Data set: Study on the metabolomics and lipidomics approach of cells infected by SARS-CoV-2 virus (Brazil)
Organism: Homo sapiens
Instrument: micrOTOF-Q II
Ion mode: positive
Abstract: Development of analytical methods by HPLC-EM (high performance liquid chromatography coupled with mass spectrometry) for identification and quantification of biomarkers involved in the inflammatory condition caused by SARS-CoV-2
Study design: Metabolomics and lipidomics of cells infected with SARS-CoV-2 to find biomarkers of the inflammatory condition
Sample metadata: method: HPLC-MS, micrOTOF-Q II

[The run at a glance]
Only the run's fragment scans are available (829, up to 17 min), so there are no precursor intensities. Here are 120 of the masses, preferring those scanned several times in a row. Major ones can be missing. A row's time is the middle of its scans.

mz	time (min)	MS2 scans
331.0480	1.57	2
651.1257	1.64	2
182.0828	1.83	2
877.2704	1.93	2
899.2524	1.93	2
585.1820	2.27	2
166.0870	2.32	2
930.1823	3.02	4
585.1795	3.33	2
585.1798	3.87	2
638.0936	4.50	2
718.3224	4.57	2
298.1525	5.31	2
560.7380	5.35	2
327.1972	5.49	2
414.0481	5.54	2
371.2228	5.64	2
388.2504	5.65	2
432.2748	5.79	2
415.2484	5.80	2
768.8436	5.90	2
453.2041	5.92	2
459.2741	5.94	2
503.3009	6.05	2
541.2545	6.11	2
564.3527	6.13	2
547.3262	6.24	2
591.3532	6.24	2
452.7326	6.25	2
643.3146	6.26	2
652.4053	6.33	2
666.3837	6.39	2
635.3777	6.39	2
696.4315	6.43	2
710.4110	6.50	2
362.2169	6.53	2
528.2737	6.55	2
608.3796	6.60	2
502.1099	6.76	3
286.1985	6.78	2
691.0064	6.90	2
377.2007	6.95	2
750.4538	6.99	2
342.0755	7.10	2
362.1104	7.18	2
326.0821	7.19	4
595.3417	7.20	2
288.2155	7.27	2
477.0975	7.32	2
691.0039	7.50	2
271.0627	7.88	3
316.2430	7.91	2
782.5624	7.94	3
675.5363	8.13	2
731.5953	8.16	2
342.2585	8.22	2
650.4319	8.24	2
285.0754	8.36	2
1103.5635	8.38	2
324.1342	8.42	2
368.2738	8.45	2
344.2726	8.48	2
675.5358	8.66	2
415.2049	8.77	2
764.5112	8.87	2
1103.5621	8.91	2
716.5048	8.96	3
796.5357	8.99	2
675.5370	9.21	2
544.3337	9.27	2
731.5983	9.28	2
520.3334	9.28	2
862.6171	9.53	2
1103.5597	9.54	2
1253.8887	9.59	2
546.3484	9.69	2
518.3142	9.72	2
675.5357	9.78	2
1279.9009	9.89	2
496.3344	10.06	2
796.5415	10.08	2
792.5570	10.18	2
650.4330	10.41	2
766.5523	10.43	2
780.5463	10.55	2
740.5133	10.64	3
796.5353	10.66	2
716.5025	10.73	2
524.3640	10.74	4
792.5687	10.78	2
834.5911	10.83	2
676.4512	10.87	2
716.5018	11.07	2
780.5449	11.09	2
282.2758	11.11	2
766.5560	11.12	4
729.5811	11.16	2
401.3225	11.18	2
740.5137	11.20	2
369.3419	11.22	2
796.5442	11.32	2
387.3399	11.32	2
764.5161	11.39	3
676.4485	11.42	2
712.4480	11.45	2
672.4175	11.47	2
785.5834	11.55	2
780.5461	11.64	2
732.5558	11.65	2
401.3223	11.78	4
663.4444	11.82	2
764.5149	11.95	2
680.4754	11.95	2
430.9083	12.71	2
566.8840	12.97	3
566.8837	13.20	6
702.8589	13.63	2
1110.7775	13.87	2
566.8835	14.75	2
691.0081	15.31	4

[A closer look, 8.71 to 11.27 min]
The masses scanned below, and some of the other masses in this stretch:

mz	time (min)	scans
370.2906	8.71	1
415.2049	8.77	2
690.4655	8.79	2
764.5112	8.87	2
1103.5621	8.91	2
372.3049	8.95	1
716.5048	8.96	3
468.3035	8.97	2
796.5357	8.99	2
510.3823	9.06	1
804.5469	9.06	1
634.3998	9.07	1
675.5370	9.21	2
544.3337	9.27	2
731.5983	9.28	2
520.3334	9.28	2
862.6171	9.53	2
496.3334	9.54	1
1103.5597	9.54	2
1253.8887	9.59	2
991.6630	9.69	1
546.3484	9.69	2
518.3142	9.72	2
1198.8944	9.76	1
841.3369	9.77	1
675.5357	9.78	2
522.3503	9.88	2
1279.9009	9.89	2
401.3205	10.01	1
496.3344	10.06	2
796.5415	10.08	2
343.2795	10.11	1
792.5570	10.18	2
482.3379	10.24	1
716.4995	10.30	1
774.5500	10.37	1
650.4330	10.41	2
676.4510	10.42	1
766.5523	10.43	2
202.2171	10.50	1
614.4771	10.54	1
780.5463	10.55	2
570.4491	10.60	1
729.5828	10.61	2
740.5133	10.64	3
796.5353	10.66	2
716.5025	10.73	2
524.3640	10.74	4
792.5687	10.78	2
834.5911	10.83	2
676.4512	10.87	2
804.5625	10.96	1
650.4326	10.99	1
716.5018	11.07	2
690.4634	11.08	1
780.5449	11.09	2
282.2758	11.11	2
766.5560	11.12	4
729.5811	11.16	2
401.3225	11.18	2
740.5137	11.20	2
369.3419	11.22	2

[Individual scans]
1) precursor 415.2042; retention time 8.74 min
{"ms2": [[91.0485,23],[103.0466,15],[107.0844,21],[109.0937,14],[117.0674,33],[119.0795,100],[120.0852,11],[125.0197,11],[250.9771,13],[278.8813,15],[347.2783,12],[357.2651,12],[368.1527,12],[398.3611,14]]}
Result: Best ion formula, uncertain: C22H32NaO6+. This scan alone may not settle the call. Some main peaks are unassigned, so the spectrum may be mixed.

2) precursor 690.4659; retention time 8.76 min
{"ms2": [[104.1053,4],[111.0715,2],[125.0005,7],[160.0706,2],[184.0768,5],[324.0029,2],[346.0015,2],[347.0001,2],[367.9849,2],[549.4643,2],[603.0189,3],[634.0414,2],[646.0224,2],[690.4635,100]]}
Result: Best ion formula, uncertain: C36H69NO9P+. This scan alone may not settle the call.

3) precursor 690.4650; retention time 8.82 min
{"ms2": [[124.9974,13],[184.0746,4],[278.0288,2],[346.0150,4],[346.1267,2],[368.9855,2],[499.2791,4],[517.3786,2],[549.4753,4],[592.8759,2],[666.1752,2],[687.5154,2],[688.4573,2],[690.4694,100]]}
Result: Best ion formula, uncertain: C36H69NO9P+.

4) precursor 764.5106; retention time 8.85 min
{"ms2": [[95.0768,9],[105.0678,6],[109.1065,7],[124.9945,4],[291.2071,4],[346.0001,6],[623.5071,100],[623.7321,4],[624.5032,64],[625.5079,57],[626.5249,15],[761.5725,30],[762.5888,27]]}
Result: Best ion formula, uncertain: C41H76NNaO8P+.

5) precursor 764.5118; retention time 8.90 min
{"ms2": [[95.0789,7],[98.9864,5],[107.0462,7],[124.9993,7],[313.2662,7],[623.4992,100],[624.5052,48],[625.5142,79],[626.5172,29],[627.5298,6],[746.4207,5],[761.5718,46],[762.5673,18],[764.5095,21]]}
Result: Best ion formula, uncertain: C43H75NO8P+. Confidence 0.76.
Fragment ions:
- 124.9993 C2H6O4P+
- 623.4992 C41H67O4+ (loss of C2H8NO4P)
- 625.5142 C41H69O4+ (loss of C2H6NO4P)
- 627.5298 C41H71O4+ (loss of C2H4NO4P)
- 764.5095 C43H75NO8P+ (precursor)

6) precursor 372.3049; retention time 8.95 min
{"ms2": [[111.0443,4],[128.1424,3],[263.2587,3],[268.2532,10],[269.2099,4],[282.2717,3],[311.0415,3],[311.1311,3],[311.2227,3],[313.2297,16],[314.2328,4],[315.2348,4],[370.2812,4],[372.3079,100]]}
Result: Low-mass fragments fit 128.1424 C8H18N+, 111.0443 C6H7O2+. No formula scored well. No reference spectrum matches.

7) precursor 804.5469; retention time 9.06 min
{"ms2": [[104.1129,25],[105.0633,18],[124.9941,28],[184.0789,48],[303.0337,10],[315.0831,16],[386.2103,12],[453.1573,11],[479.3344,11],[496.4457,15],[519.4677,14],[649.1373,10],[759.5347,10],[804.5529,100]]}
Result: Best ion formula, uncertain: C46H79NO8P+.

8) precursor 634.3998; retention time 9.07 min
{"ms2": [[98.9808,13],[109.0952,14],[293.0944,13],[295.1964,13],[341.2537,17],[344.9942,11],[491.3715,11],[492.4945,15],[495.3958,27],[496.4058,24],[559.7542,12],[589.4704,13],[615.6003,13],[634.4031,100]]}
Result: No formula scored well. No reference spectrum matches.

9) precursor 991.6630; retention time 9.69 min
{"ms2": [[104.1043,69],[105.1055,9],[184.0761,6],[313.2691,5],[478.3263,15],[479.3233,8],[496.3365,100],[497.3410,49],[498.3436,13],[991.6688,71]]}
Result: The ion is C48H101N2O14P2+. Confidence 0.98.
Fragment ions:
- 184.0761 C12H10NO+
- 991.6688 C48H101N2O14P2+ (precursor)

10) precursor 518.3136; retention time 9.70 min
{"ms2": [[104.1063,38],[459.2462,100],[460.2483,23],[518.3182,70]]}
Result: Probably LPC 16:0, C24H50NO7P, as [M+Na]+. Confidence 0.76.
Fragment ions:
- 104.1063 C5H14NO+
- 459.2462 C21H41NaO7P+ (loss of C3H9N)
- 518.3182 C24H50NNaO7P+ (precursor)

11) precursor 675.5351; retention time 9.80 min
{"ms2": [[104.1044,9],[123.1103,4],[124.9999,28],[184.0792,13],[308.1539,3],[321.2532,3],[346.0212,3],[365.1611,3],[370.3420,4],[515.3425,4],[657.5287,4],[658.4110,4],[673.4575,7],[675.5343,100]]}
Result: The ion is C37H76N2O6P+. This scan alone may not settle the call.

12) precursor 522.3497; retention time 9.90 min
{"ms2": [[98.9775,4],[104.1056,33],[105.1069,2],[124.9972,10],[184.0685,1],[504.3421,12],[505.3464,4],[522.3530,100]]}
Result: The ion is C26H53NO7P+. Confidence 0.90.
Fragment ions:
- 104.1056 C5H14NO+
- 504.3421 C26H51NO6P+ (loss of H2O)
- 522.3530 C26H53NO7P+ (precursor)

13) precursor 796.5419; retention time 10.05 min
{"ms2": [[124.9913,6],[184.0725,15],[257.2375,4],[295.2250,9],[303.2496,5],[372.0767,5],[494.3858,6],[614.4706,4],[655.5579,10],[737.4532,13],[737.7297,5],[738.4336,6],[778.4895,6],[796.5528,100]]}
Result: Best ion formula, uncertain: C44H79NO9P+. Confidence 0.59.
Fragment ions:
- 184.0725 C5H15NO4P+
- 295.2250 C18H31O3+
- 303.2496 C17H35O4+
- 494.3858 C30H55O3P+•
- 796.5528 C44H79NO9P+ (precursor)

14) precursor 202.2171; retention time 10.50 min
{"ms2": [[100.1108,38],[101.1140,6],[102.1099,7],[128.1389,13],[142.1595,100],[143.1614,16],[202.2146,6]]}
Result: Low-mass fragments fit 142.1595 C9H20N+, 100.1108 C6H14N+. No formula scored well. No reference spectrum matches.

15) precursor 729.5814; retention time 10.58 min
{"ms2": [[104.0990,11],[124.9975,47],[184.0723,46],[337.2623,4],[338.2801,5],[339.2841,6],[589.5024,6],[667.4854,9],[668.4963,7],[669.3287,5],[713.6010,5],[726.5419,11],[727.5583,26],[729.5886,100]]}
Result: sphingomyelin; SM 36:2;O2; C41H81N2O6P; [M+H]+. Only the total of carbons and double bonds is known.
Fragment ions:
- 124.9975 C4HN2O3+
- 184.0723 C5H15NO4P+
- 589.5024 C33H70N2O4P+ (loss of C8H12O2)
- 729.5886 C41H82N2O6P+ (precursor)

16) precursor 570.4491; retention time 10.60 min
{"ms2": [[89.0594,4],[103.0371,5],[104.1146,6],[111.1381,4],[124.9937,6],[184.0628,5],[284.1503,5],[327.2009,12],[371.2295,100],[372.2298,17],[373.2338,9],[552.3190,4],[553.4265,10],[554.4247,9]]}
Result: Best ion formula, uncertain: C36H60NO4+. Some main peaks are unassigned, so the spectrum may be mixed.

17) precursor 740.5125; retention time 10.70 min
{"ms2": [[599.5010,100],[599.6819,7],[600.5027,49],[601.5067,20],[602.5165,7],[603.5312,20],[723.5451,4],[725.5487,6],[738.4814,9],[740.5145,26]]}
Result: PE 36:4, C41H74NO8P, [M+H]+; phosphatidylethanolamine by its class-specific fragments.
Fragment ions:
- 599.5010 C39H67O4+ (loss of C2H8NO4P)
- 603.5312 C39H71O4+ (loss of C2H4NO4P)
- 740.5145 C41H75NO8P+ (precursor)

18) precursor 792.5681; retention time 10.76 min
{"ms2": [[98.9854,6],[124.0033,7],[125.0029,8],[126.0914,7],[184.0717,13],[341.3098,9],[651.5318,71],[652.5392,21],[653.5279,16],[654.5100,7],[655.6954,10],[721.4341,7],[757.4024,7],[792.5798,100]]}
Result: Best ion formula, uncertain: C42H83NO10P+. Confidence 0.66.
Fragment ions:
- 126.0914 C7H12NO+
- 184.0717 C5H15NO4P+
- 652.5392 C39H75NO4P+ (loss of C3H8O6)
- 792.5798 C42H83NO10P+ (precursor)

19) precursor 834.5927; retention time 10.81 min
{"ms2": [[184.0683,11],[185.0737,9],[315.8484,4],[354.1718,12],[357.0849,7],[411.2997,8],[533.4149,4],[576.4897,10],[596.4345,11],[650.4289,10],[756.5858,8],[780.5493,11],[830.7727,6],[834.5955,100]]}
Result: Tentatively the lipid PC O-40:7;O (C48H84NO8P, [M+H]+). This scan alone may not settle the call. Confidence 0.68.
Fragment ions:
- 357.0849 C19H18O5P+
- 533.4149 C33H57O5+
- 650.4289 C37H63O7P+•
- 780.5493 C44H79NO8P+ (loss of C4H6)
- 834.5955 C48H85NO8P+ (precursor)

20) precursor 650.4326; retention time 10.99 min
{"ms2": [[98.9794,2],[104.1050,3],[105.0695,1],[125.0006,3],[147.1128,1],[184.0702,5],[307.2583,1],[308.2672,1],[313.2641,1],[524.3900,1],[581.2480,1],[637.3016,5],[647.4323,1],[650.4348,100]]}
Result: Best ion formula, uncertain: C33H65NO9P+. This scan alone may not settle the call.

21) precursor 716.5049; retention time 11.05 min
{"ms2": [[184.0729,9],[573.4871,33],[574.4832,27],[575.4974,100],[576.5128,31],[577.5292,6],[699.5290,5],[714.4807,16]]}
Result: Candidate ion formulas, none certain: C42H70NO8+, score 0.39. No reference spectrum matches.

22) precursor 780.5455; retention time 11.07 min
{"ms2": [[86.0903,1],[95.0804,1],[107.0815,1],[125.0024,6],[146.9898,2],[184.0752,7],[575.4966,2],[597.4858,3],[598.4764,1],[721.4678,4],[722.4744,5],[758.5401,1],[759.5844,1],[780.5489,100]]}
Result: C44H79NO8P+; most likely C44H78NO8P as [M+H]+. No structure assigned. Confidence 0.90.
Fragment ions:
- 184.0752 C12H10NO+
- 722.4744 C40H69NO8P+ (loss of C4H10)
- 780.5489 C44H79NO8P+ (precursor)

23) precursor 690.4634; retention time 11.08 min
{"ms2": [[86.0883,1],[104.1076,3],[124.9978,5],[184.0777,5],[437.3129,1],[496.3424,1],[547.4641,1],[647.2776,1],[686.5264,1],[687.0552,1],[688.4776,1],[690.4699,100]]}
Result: Best ion formula, uncertain: C36H69NO9P+.

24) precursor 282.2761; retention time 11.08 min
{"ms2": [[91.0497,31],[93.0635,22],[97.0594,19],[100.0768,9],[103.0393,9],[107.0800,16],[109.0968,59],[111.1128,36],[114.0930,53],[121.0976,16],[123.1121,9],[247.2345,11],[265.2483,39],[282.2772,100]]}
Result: Best ion formula, uncertain: C18H36NO+. Some main peaks are unassigned, so the spectrum may be mixed.

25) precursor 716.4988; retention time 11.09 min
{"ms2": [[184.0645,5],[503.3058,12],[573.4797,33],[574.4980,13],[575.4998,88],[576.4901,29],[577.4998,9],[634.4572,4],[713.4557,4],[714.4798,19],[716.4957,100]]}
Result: Candidate ion formulas, none certain: C42H71NO6P+, score 0.11. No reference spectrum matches.

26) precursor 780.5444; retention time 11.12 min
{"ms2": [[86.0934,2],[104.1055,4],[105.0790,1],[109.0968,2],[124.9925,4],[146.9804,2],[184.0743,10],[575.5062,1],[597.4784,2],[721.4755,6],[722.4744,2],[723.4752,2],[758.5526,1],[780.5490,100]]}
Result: Tentatively the lipid PC 36:4;O (C44H80NO9P, [M+H-H2O]+). Confidence 0.57.
Fragment ions:
- 104.1055 C5H14NO+
- 721.4755 C41H70O8P+ (loss of C3H9N)
- 722.4744 C40H69NO8P+ (loss of C4H10)
- 723.4752 C40H70NO8P+•
- 780.5490 C44H79NO8P+ (precursor)

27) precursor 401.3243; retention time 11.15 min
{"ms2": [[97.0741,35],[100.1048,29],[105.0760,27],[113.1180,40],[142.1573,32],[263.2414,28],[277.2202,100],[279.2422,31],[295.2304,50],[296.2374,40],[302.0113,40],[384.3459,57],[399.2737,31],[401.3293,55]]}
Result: Low-mass fragments fit 142.1573 C9H20N+. No formula scored well. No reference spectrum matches.

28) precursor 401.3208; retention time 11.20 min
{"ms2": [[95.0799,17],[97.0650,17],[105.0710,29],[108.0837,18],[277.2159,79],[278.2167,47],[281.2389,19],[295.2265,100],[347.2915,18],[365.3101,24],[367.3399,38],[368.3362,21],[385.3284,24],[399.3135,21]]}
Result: Precursor loses 3 H2O to 347.2915. Low-mass fragments fit 97.0650 C6H9O+. No formula scored well. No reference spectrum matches.

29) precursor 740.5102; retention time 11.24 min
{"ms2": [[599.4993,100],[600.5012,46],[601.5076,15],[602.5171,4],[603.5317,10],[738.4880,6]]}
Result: The ion is C41H75NO8P+. Confidence 0.95. Likely class: Glycerophospholipids.
Fragment ions:
- 599.4993 C39H67O4+ (loss of C2H8NO4P)
- 603.5317 C39H71O4+ (loss of C2H4NO4P)

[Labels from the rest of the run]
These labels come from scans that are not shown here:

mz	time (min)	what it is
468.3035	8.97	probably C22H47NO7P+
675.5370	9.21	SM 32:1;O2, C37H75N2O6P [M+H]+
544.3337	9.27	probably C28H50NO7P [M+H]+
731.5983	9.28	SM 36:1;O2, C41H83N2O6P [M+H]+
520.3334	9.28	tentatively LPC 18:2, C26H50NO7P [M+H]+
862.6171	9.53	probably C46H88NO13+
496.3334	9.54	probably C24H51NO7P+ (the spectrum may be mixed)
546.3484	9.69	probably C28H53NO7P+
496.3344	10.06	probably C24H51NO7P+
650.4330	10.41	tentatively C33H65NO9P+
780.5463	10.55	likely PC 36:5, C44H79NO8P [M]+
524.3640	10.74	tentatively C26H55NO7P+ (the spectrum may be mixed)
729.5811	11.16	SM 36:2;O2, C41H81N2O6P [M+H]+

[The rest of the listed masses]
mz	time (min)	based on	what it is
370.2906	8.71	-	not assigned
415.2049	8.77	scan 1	tentatively C22H32NaO6+ (the spectrum may be mixed)
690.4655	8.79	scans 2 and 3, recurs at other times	tentatively C36H69NO9P+ (perhaps background, or a peak's tail)
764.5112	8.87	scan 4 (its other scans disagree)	tentatively C41H76NNaO8P+
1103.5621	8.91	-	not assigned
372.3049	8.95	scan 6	not assigned
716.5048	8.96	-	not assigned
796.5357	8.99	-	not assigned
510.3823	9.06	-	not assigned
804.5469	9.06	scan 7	tentatively C46H79NO8P+
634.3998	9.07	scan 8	not assigned
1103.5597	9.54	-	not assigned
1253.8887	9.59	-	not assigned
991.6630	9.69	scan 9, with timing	probably [2M+H]+ of the molecule that gives 518.3142 (likely LPC 16:0)
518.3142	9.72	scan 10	likely LPC 16:0, C24H50NO7P [M+Na]+
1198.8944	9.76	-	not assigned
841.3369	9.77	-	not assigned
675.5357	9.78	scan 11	probably C37H76N2O6P+
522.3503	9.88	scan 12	C26H53NO7P+
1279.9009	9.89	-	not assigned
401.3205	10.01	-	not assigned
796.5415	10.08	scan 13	tentatively C44H79NO9P+
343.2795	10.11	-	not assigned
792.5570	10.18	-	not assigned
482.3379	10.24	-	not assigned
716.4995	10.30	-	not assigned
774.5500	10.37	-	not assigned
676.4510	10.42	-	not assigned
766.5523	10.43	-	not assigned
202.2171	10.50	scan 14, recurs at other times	not assigned (perhaps background, or a peak's tail)
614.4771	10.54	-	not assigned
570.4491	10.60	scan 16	tentatively C36H60NO4+ (the spectrum may be mixed)
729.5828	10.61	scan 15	SM 36:2;O2, C41H81N2O6P [M+H]+
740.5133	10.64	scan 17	PE 36:4, C41H74NO8P [M+H]+
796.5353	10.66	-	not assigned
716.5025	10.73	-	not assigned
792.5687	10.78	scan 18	tentatively C42H83NO10P+
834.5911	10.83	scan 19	tentatively PC O-40:7;O, C48H84NO8P [M+H]+
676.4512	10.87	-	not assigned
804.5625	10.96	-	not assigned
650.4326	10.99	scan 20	tentatively C33H65NO9P+
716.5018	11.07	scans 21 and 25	not assigned
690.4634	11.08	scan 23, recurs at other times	tentatively C36H69NO9P+ (perhaps background, or a peak's tail)
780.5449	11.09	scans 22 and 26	tentatively PC 36:4;O, C44H80NO9P [M+H-H2O]+
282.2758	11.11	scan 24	tentatively C18H36NO+ (the spectrum may be mixed)
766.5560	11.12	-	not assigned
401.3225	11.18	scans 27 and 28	not assigned
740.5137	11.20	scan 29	C41H75NO8P+
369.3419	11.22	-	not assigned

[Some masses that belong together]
- At 9.72 min, 2 masses probably come from one molecule, likely LPC 16:0 (C24H50NO7P): 518.3142 [M+Na]+ and 991.6630 [2M+H]+.